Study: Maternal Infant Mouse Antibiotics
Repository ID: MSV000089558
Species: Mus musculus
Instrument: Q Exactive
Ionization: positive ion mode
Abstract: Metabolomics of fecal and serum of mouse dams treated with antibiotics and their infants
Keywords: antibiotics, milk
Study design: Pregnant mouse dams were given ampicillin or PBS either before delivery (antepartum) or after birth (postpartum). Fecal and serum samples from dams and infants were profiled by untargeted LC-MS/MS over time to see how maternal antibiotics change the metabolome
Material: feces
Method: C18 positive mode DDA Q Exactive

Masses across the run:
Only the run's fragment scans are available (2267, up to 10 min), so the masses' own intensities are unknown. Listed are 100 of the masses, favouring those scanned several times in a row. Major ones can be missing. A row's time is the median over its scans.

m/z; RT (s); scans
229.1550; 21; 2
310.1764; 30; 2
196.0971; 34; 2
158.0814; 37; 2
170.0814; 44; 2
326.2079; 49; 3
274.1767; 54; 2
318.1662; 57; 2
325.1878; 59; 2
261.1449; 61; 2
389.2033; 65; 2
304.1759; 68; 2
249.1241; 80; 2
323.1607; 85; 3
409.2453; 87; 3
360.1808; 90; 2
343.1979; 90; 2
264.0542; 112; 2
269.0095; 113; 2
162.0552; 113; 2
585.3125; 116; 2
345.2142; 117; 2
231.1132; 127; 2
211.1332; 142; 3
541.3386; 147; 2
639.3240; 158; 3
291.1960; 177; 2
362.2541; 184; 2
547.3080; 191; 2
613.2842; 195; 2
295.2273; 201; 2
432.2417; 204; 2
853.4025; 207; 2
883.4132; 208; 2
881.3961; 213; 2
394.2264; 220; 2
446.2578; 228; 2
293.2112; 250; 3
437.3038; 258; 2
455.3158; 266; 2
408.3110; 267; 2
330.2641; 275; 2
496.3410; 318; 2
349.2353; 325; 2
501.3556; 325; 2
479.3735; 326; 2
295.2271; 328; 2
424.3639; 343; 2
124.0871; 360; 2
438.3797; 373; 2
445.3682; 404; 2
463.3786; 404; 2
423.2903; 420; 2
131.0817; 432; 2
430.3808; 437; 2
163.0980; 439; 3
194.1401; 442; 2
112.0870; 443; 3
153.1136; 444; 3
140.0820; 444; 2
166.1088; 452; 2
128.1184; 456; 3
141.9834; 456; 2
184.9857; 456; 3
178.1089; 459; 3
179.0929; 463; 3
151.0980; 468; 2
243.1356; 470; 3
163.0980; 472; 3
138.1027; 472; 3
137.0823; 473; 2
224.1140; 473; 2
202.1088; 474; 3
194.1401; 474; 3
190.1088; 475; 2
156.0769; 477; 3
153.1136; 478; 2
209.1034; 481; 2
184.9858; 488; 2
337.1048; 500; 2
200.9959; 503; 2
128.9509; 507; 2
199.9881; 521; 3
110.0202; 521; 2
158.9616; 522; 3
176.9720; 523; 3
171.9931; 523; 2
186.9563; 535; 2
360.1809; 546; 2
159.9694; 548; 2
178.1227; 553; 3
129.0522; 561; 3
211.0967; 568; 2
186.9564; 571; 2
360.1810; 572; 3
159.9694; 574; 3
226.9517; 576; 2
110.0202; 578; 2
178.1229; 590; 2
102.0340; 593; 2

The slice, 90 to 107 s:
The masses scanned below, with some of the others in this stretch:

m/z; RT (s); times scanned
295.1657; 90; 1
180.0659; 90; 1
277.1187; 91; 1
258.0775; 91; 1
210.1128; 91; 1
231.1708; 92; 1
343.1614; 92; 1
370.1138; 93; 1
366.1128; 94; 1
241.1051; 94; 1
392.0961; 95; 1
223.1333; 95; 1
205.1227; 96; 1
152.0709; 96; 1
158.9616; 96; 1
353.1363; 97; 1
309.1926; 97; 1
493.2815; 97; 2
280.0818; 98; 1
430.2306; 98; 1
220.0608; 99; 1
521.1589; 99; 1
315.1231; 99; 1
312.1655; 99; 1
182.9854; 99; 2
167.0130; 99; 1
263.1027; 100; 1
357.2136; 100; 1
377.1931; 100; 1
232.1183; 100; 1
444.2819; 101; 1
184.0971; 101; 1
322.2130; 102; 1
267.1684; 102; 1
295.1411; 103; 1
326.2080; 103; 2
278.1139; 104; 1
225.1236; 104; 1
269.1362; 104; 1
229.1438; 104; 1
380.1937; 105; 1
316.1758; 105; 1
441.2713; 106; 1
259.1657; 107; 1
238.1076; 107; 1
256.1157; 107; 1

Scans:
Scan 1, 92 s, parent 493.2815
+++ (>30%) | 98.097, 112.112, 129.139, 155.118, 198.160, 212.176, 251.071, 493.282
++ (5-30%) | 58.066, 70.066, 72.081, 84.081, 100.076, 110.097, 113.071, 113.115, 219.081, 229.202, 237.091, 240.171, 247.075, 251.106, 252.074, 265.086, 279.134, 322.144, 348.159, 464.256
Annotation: Tentatively O=C1C2c3cc(ccc3OC2c2ccc(O)cc2)C2CC(O)=NCCCN1CCCCNCCCN2 or a related isomer (C28H36N4O4, [M+H]+).
Ranked candidates for C28H36N4O4 [M+H]+: O=C1C2c3cc(ccc3OC2c2ccc(O)cc2)C2CC(O)=NCCCN1CCCCNCCCN2: 0.42; O=C1CC2NCCCNCCCCN(CCCN1)C(=O)C1c3c(cccc32)OC1c1ccc(O)cc1: 0.13; O=C1CC2NCCCNCCCCN(CCCN1)C(=O)C=Cc1ccc(O)c(c1)Oc1ccc2cc1: 0.06; something else: 0.39
Peak assignments: 58.066 = C3H8N+; 70.066 = C4H8N+; 72.081 = C4H10N+; 84.081 = C5H10N+; 98.097 = C6H12N+; 100.076 = C5H10NO+; 110.097 = C7H12N+; 112.112 = C7H14N+; 113.071 = C5H9N2O+; 129.139 = C7H17N2+; 155.118 = C8H15N2O+; 198.160 = C10H20N3O+; 212.176 = C11H22N3O+; 219.081 = C16H11O+; 229.202 = C11H25N4O+; 237.091 = C16H13O2+; 240.171 = C12H22N3O2+; 247.075 = C17H11O2+; 251.071 = C16H11O3+; 251.106 = C17H15O2+; 265.086 = C17H13O3+; 279.134 = C14H19N2O4+; 322.144 = C20H20NO3+; 348.159 = C22H22NO3+; 464.256 = C27H34N3O4+ (CH3N lost); 493.282 = precursor

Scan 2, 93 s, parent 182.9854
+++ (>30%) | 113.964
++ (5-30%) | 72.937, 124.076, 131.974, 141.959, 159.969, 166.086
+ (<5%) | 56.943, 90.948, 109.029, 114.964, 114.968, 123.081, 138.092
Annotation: Likely inorganic or metal-containing ion.

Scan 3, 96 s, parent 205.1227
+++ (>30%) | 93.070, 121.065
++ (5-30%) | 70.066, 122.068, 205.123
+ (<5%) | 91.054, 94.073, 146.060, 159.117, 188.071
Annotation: Ion formula C13H17O2+; adduct and structure open.
Peak assignments: 91.054 = C7H7+; 93.070 = C7H9+; 121.065 = C8H9O+ (C5H8O lost); 205.123 = precursor

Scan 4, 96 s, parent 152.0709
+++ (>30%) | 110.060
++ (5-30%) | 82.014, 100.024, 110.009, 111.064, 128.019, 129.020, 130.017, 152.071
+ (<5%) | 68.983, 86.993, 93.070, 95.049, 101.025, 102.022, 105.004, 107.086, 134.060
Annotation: [M+H]+ of C8H9NO2; probably Acetaminophen, CC(=O)Nc1ccc(O)cc1 or a near isomer. Likely class: Phenols.
Ranked candidates for C8H9NO2 [M+H]+: Acetaminophen, CC(=O)Nc1ccc(O)cc1: 0.47; something else: 0.53
Peak assignments: 110.060 = C6H8NO+ (C2H2O lost); 134.060 = C8H8NO+ (H2O lost); 152.071 = precursor

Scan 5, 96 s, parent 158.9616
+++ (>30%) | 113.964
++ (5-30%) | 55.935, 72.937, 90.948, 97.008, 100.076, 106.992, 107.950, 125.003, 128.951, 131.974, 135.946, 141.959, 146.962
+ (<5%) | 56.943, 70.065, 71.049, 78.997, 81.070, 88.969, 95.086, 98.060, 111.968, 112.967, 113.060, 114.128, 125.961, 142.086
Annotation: Likely salt cluster ion.

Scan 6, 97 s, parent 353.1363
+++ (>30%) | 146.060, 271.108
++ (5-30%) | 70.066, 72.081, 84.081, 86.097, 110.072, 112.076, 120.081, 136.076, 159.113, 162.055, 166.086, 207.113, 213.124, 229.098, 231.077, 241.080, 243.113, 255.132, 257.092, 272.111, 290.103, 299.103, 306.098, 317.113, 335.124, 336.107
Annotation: Small ions: 166.086 C9H12NO2+, 159.113 C7H15N2O2+, 136.076 C8H10NO+, 120.081 C8H10N+, 112.076 C6H10NO+, 110.072 C5H8N3+, 86.097 C5H12N+, 84.081 C5H10N+, 72.081 C4H10N+, 70.066 C4H8N+. Possible markers: 136.076 (tyrosine immonium), 70.066 (proline immonium). Formula candidates: C17H17N6O3+ 0.22. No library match.

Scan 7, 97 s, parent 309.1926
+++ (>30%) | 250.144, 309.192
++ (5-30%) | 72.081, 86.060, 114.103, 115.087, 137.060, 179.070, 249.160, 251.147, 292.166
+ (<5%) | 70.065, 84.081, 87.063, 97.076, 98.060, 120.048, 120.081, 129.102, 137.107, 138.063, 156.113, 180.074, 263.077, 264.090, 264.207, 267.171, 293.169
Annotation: Ion C15H25N4O3+, likely [M+H]+ of C15H24N4O3; structure open.
Ranked candidates for C15H24N4O3 [M+H]+: COc1cc(CCC(=O)NCCCCNC(=N)N)ccc1O (in silico): 0.13; COc1ccc(CCC(=O)NCCCCNC(=N)N)cc1O (in silico): 0.07; something else: 0.80
Peak assignments: 70.065 = C4H8N+; 72.081 = C4H10N+; 84.081 = C5H10N+; 86.060 = C4H8NO+; 97.076 = C5H9N2+; 98.060 = C5H8NO+; 114.103 = C5H12N3+; 115.087 = C5H11N2O+; 137.060 = C8H9O2+; 156.113 = C7H14N3O+; 179.070 = C10H11O3+; 249.160 = C14H21N2O2+ (CH4N2O lost); 250.144 = C14H20NO3+ (CH5N3 lost); 267.171 = C14H23N2O3+ (CH2N2 lost); 292.166 = C15H22N3O3+ (NH3 lost); 309.192 = precursor

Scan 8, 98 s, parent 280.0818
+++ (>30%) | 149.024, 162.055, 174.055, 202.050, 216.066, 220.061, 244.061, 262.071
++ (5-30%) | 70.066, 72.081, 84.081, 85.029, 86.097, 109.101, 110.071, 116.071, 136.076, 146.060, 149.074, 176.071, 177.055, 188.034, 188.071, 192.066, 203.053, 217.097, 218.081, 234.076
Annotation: Ion C13H14NO6+, likely [M+H]+ of C13H13NO6; structure open.
Peak assignments: 70.066 = C4H8N+; 84.081 = C5H10N+; 85.029 = C4H5O2+; 116.071 = C5H10NO2+; 136.076 = C8H10NO+; 146.060 = C9H8NO+; 149.024 = C8H5O3+; 162.055 = C9H8NO2+; 174.055 = C10H8NO2+; 176.071 = C10H10NO2+; 177.055 = C10H9O3+; 188.034 = C10H6NO3+ (C3H8O3 lost); 188.071 = C11H10NO2+ (C2H4O4 lost); 192.066 = C10H10NO3+ (C3H4O3 lost); 202.050 = C11H8NO3+ (C2H6O3 lost); 216.066 = C12H10NO3+ (CH2O2 + H2O lost); 218.081 = C12H12NO3+ (CH2O3 lost); 220.061 = C11H10NO4+ (C2H4O2 lost); 234.076 = C12H12NO4+ (CH2O2 lost); 244.061 = C13H10NO4+ (2 H2O lost); 262.071 = C13H12NO5+ (H2O lost)

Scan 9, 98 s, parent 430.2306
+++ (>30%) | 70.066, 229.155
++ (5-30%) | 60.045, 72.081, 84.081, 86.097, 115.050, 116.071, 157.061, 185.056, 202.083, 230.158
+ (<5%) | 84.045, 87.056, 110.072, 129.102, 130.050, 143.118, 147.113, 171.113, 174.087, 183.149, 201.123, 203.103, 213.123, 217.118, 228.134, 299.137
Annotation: Ion C18H32N5O7+, likely [M+H]+ of C18H31N5O7; structure open.
Peak assignments: 60.045 = C2H6NO+; 70.066 = C4H8N+; 72.081 = C4H10N+; 84.081 = C5H10N+; 86.097 = C5H12N+; 115.050 = C4H7N2O2+; 116.071 = C5H10NO2+; 143.118 = C7H15N2O+; 157.061 = C6H9N2O3+; 183.149 = C10H19N2O+; 185.056 = C7H9N2O4+; 201.123 = C9H17N2O3+; 202.083 = C7H12N3O4+; 203.103 = C8H15N2O4+; 217.118 = C9H17N2O4+; 229.155 = C11H21N2O3+

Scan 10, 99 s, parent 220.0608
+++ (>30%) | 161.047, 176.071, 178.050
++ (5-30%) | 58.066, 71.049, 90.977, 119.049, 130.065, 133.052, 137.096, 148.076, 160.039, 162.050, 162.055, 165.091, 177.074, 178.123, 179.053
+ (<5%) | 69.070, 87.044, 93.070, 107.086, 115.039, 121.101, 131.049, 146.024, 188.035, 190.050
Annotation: Ion formula C11H10NO4+; adduct and structure open.
Peak assignments: 119.049 = C8H7O+; 130.065 = C9H8N+ (C2H2O4 lost); 133.052 = C8H7NO+•; 148.076 = C9H10NO+ (C2O3 lost); 160.039 = C9H6NO2+ (C2H4O2 lost); 161.047 = C9H7NO2+•; 162.055 = C9H8NO2+ (C2H2O2 lost); 176.071 = C10H10NO2+ (CO2 lost); 178.050 = C9H8NO3+ (C2H2O lost); 188.035 = C10H6NO3+ (CH4O lost); 190.050 = C10H8NO3+ (CH2O lost)

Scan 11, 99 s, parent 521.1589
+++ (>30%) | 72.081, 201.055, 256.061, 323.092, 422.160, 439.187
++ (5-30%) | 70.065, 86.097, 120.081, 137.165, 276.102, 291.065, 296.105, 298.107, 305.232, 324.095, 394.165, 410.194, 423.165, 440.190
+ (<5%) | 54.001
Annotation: Small ions: 120.081 C8H10N+, 86.097 C5H12N+, 72.081 C4H10N+, 70.065 C4H8N+. Possible markers: 86.097 (leucine or isoleucine immonium), 70.065 (proline immonium). Formula candidates: C24H29N2O9S+ 0.33. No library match.

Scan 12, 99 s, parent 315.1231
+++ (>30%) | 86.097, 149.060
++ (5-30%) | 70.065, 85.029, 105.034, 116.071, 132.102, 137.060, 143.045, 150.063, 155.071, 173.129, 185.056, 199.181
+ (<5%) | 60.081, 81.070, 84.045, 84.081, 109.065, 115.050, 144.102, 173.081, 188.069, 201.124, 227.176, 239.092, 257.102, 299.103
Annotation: Small ions: 173.129 C8H17N2O2+, 155.071 C8H11O3+, 143.045 C5H7N2O3+, 137.060 C8H9O2+, 132.102 C6H14NO2+, 116.071 C5H10NO2+, 86.097 C5H12N+, 85.029 C4H5O2+, 70.065 C4H8N+. Possible markers: 86.097 (leucine or isoleucine immonium), 85.029 (the acylcarnitine marker). No confident formula. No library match.

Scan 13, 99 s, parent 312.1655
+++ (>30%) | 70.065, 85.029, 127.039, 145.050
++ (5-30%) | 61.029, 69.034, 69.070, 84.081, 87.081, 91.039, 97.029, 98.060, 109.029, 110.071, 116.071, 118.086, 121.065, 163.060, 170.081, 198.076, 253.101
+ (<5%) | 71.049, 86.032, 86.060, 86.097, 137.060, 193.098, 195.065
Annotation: Ion formula C12H26NO8+; adduct and structure open.
Peak assignments: 61.029 = C2H5O2+; 69.034 = C4H5O+; 69.070 = C5H9+; 71.049 = C4H7O+; 85.029 = C4H5O2+; 87.081 = C5H11O+; 91.039 = C3H7O3+; 97.029 = C5H5O2+; 109.029 = C6H5O2+; 121.065 = C8H9O+; 127.039 = C6H7O3+; 137.060 = C8H9O2+; 145.050 = C6H9O4+; 163.060 = C6H11O5+; 170.081 = C8H12NO3+; 195.065 = C10H11O4+; 198.076 = C9H12NO4+

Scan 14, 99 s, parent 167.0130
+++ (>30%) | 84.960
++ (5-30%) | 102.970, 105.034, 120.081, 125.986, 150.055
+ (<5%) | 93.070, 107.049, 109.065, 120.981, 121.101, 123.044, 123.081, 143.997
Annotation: Likely calcium adduct ion: CaC5H7N2O2+.

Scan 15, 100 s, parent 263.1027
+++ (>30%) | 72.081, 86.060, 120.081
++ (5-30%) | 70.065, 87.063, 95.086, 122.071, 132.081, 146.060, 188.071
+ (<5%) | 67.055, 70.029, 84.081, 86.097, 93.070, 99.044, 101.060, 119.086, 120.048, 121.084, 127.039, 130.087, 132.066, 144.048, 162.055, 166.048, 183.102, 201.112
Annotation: Ion C13H15N2O4+, likely [M+H]+ of C13H14N2O4; structure open.
Peak assignments: 70.029 = C3H4NO+; 70.065 = C4H8N+; 72.081 = C4H10N+; 86.060 = C4H8NO+; 95.086 = C7H11+; 99.044 = C5H7O2+; 101.060 = C5H9O2+; 120.081 = C8H10N+; 132.066 = C5H10NO3+; 132.081 = C9H10N+; 146.060 = C9H8NO+; 188.071 = C11H10NO2+ (C2H5NO2 lost)

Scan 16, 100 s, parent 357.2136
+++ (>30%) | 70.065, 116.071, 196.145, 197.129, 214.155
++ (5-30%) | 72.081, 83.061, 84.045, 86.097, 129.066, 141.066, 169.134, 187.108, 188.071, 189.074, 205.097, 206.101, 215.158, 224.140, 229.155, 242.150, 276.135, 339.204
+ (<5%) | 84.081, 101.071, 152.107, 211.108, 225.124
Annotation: Ion C16H29N4O5+, likely [M+H]+ of C16H28N4O5; structure open.
Ranked candidates for C16H28N4O5 [M+H]+: Gln-Leu-Pro, CC(C)CC(NC(=O)C(N)CCC(N)=O)C(=O)N1CCCC1C(=O)O: 0.46; Gln-Ile-Pro, CCC(C)C(NC(=O)C(N)CCC(N)=O)C(=O)N1CCCC1C(=O)O: 0.12; something else: 0.42
Peak assignments: 70.065 = C4H8N+; 72.081 = C4H10N+; 83.061 = C4H7N2+; 84.045 = C4H6NO+; 84.081 = C5H10N+; 86.097 = C5H12N+; 101.071 = C4H9N2O+; 116.071 = C5H10NO2+; 129.066 = C5H9N2O2+; 141.066 = C6H9N2O2+; 152.107 = C9H14NO+; 169.134 = C9H17N2O+; 187.108 = C8H15N2O3+; 188.071 = C11H10NO2+; 196.145 = C10H18N3O+; 197.129 = C10H17N2O2+; 211.108 = C10H15N2O3+; 214.155 = C10H20N3O2+; 224.140 = C11H18N3O2+; 225.124 = C11H17N2O3+; 229.155 = C11H21N2O3+; 242.150 = C11H20N3O3+; 276.135 = C14H18N3O3+; 339.204 = C16H27N4O4+ (H2O lost)

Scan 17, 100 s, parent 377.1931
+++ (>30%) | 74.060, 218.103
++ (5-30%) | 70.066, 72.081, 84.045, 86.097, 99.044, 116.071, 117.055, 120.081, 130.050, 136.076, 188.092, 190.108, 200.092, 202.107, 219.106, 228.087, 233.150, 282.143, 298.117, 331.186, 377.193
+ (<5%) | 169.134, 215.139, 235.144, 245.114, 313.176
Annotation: Ion C16H29N2O8+, likely [M+H]+ of C16H28N2O8; structure open.
Peak assignments: 70.066 = C4H8N+; 72.081 = C4H10N+; 74.060 = C3H8NO+; 84.045 = C4H6NO+; 86.097 = C5H12N+; 99.044 = C5H7O2+; 116.071 = C5H10NO2+; 117.055 = C5H9O3+; 120.081 = C8H10N+; 130.050 = C5H8NO3+; 136.076 = C8H10NO+; 169.134 = C9H17N2O+; 188.092 = C8H14NO4+; 190.108 = C8H16NO4+; 200.092 = C9H14NO4+; 202.107 = C9H16NO4+; 215.139 = C10H19N2O3+; 218.103 = C9H16NO5+; 228.087 = C10H14NO5+; 233.150 = C10H21N2O4+; 235.144 = C13H19N2O2+; 245.114 = C10H17N2O5+; 313.176 = C15H25N2O5+ (CH2O2 + H2O lost); 331.186 = C15H27N2O6+ (CH2O2 lost); 377.193 = precursor

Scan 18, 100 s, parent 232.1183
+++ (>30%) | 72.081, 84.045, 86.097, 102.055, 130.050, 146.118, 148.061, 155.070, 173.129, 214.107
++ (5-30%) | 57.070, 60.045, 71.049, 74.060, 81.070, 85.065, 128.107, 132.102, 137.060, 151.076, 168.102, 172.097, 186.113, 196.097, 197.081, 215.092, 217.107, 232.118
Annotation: Ion C10H18NO5+, likely [M+H]+ of C10H17NO5; structure open. Likely class: Carboxylic acids and derivatives.
Ranked candidates for C10H17NO5 [M+H]+: CC(C)CC(=O)NC(CCC(=O)O)C(=O)O: 0.11; something else: 0.89
Peak assignments: 57.070 = C4H9+; 60.045 = C2H6NO+; 71.049 = C4H7O+; 72.081 = C4H10N+; 74.060 = C3H8NO+; 81.070 = C6H9+; 84.045 = C4H6NO+; 85.065 = C5H9O+; 86.097 = C5H12N+; 102.055 = C4H8NO2+; 128.107 = C7H14NO+; 130.050 = C5H8NO3+; 132.102 = C6H14NO2+; 137.060 = C8H9O2+; 146.118 = C7H16NO2+ (C3H2O3 lost); 148.061 = C5H10NO4+ (C5H8O lost); 151.076 = C9H11O2+; 155.070 = C8H11O3+ (C2H7NO2 lost); 168.102 = C9H14NO2+ (CH2O2 + H2O lost); 172.097 = C8H14NO3+ (C2H4O2 lost); 186.113 = C9H16NO3+ (CH2O2 lost); 196.097 = C10H14NO3+ (2 H2O lost); 197.081 = C10H13O4+ (H2O + NH3 lost); 214.107 = C10H16NO4+ (H2O lost); 215.092 = C10H15O5+ (NH3 lost); 232.118 = precursor

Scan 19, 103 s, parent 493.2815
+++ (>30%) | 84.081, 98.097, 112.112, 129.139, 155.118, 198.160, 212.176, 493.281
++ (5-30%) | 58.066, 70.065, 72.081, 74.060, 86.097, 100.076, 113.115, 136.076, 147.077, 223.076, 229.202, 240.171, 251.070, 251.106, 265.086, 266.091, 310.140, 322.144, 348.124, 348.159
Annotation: Tentatively O=C1C2c3cc(ccc3OC2c2ccc(O)cc2)C2CC(O)=NCCCN1CCCCNCCCN2 or a related isomer (C28H36N4O4, [M+H]+).
Ranked candidates for C28H36N4O4 [M+H]+: O=C1C2c3cc(ccc3OC2c2ccc(O)cc2)C2CC(O)=NCCCN1CCCCNCCCN2: 0.36; O=C1CC2NCCCNCCCCN(CCCN1)C(=O)C1c3c(cccc32)OC1c1ccc(O)cc1: 0.12; O=C1CC2NCCCNCCCCN(CCCN1)C(=O)C=Cc1ccc(O)c(c1)Oc1ccc2cc1: 0.09; O=C1CC2NCCCCNCCCN(CCCN1)C(=O)C1c3cc2ccc3OC1c1ccc(O)cc1: 0.06; something else: 0.37
Peak assignments: 58.066 = C3H8N+; 70.065 = C4H8N+; 72.081 = C4H10N+; 74.060 = C3H8NO+; 84.081 = C5H10N+; 86.097 = C5H12N+; 98.097 = C6H12N+; 100.076 = C5H10NO+; 112.112 = C7H14N+; 129.139 = C7H17N2+; 136.076 = C8H10NO+; 147.077 = C5H11N2O3+; 155.118 = C8H15N2O+; 198.160 = C10H20N3O+; 212.176 = C11H22N3O+; 223.076 = C15H11O2+; 229.202 = C11H25N4O+; 240.171 = C12H22N3O2+; 251.070 = C16H11O3+; 251.106 = C17H15O2+; 265.086 = C17H13O3+; 322.144 = C20H20NO3+; 348.124 = C21H18NO4+; 348.159 = C22H22NO3+; 493.281 = precursor

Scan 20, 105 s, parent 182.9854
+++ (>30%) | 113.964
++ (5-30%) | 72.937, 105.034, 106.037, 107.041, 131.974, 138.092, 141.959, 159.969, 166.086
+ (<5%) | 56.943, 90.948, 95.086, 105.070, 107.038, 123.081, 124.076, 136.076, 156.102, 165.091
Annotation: Likely inorganic or metal-containing ion.

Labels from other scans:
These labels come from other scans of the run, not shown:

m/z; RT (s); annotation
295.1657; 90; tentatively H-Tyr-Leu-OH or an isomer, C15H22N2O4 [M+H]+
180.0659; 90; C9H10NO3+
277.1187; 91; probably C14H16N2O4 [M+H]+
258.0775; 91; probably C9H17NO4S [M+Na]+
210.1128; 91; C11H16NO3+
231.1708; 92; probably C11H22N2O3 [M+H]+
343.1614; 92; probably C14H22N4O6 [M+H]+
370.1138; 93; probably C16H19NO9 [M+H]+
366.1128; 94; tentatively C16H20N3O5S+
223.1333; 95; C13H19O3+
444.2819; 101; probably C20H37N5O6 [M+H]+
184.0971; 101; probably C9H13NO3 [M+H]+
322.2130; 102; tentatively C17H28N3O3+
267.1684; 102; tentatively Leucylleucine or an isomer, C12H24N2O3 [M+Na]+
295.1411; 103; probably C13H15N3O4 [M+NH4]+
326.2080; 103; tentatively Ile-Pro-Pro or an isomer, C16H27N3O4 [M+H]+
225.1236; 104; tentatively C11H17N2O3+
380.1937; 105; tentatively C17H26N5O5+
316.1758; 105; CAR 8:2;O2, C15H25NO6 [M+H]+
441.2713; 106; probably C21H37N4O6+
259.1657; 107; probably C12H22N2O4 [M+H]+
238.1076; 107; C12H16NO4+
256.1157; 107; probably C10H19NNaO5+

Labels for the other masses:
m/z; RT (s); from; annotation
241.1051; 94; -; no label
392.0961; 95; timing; probably [M+Na]+ of the molecule that gives 370.1138 (C16H19NO9)
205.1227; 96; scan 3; C13H17O2+
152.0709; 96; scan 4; likely Acetaminophen or an isomer, C8H9NO2 [M+H]+
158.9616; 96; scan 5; probably a salt cluster ion
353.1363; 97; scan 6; no label
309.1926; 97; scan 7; probably C15H24N4O3 [M+H]+
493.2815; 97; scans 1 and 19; tentatively O=C1C2c3cc(ccc3OC2c2ccc(O)cc2)C2CC(O)=NCCCN1CCCCNCCCN2 or an isomer, C28H36N4O4 [M+H]+
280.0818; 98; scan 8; probably C13H13NO6 [M+H]+
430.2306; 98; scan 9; probably C18H31N5O7 [M+H]+
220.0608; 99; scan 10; C11H10NO4+
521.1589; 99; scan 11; no label
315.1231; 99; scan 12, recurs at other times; no label (perhaps background, or a peak's tail)
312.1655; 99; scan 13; C12H26NO8+
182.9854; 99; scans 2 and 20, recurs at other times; probably an inorganic or metal-containing ion (perhaps background, or a peak's tail)
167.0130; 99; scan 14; probably a calcium adduct ion
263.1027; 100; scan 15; probably C13H14N2O4 [M+H]+
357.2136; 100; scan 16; probably C16H28N4O5 [M+H]+
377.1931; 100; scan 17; probably C16H28N2O8 [M+H]+
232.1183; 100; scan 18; probably C10H17NO5 [M+H]+
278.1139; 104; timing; probably [M+H]+ of the molecule that gives 295.1411 (C13H15N3O4)
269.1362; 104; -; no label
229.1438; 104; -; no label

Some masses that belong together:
- At 93 s, 2 masses probably come from one molecule, C16H19NO9: 370.1138 [M+H]+ and 392.0961 [M+Na]+.
- At 103 s, 2 masses probably come from one molecule, C13H15N3O4: 295.1411 [M+NH4]+ and 278.1139 [M+H]+.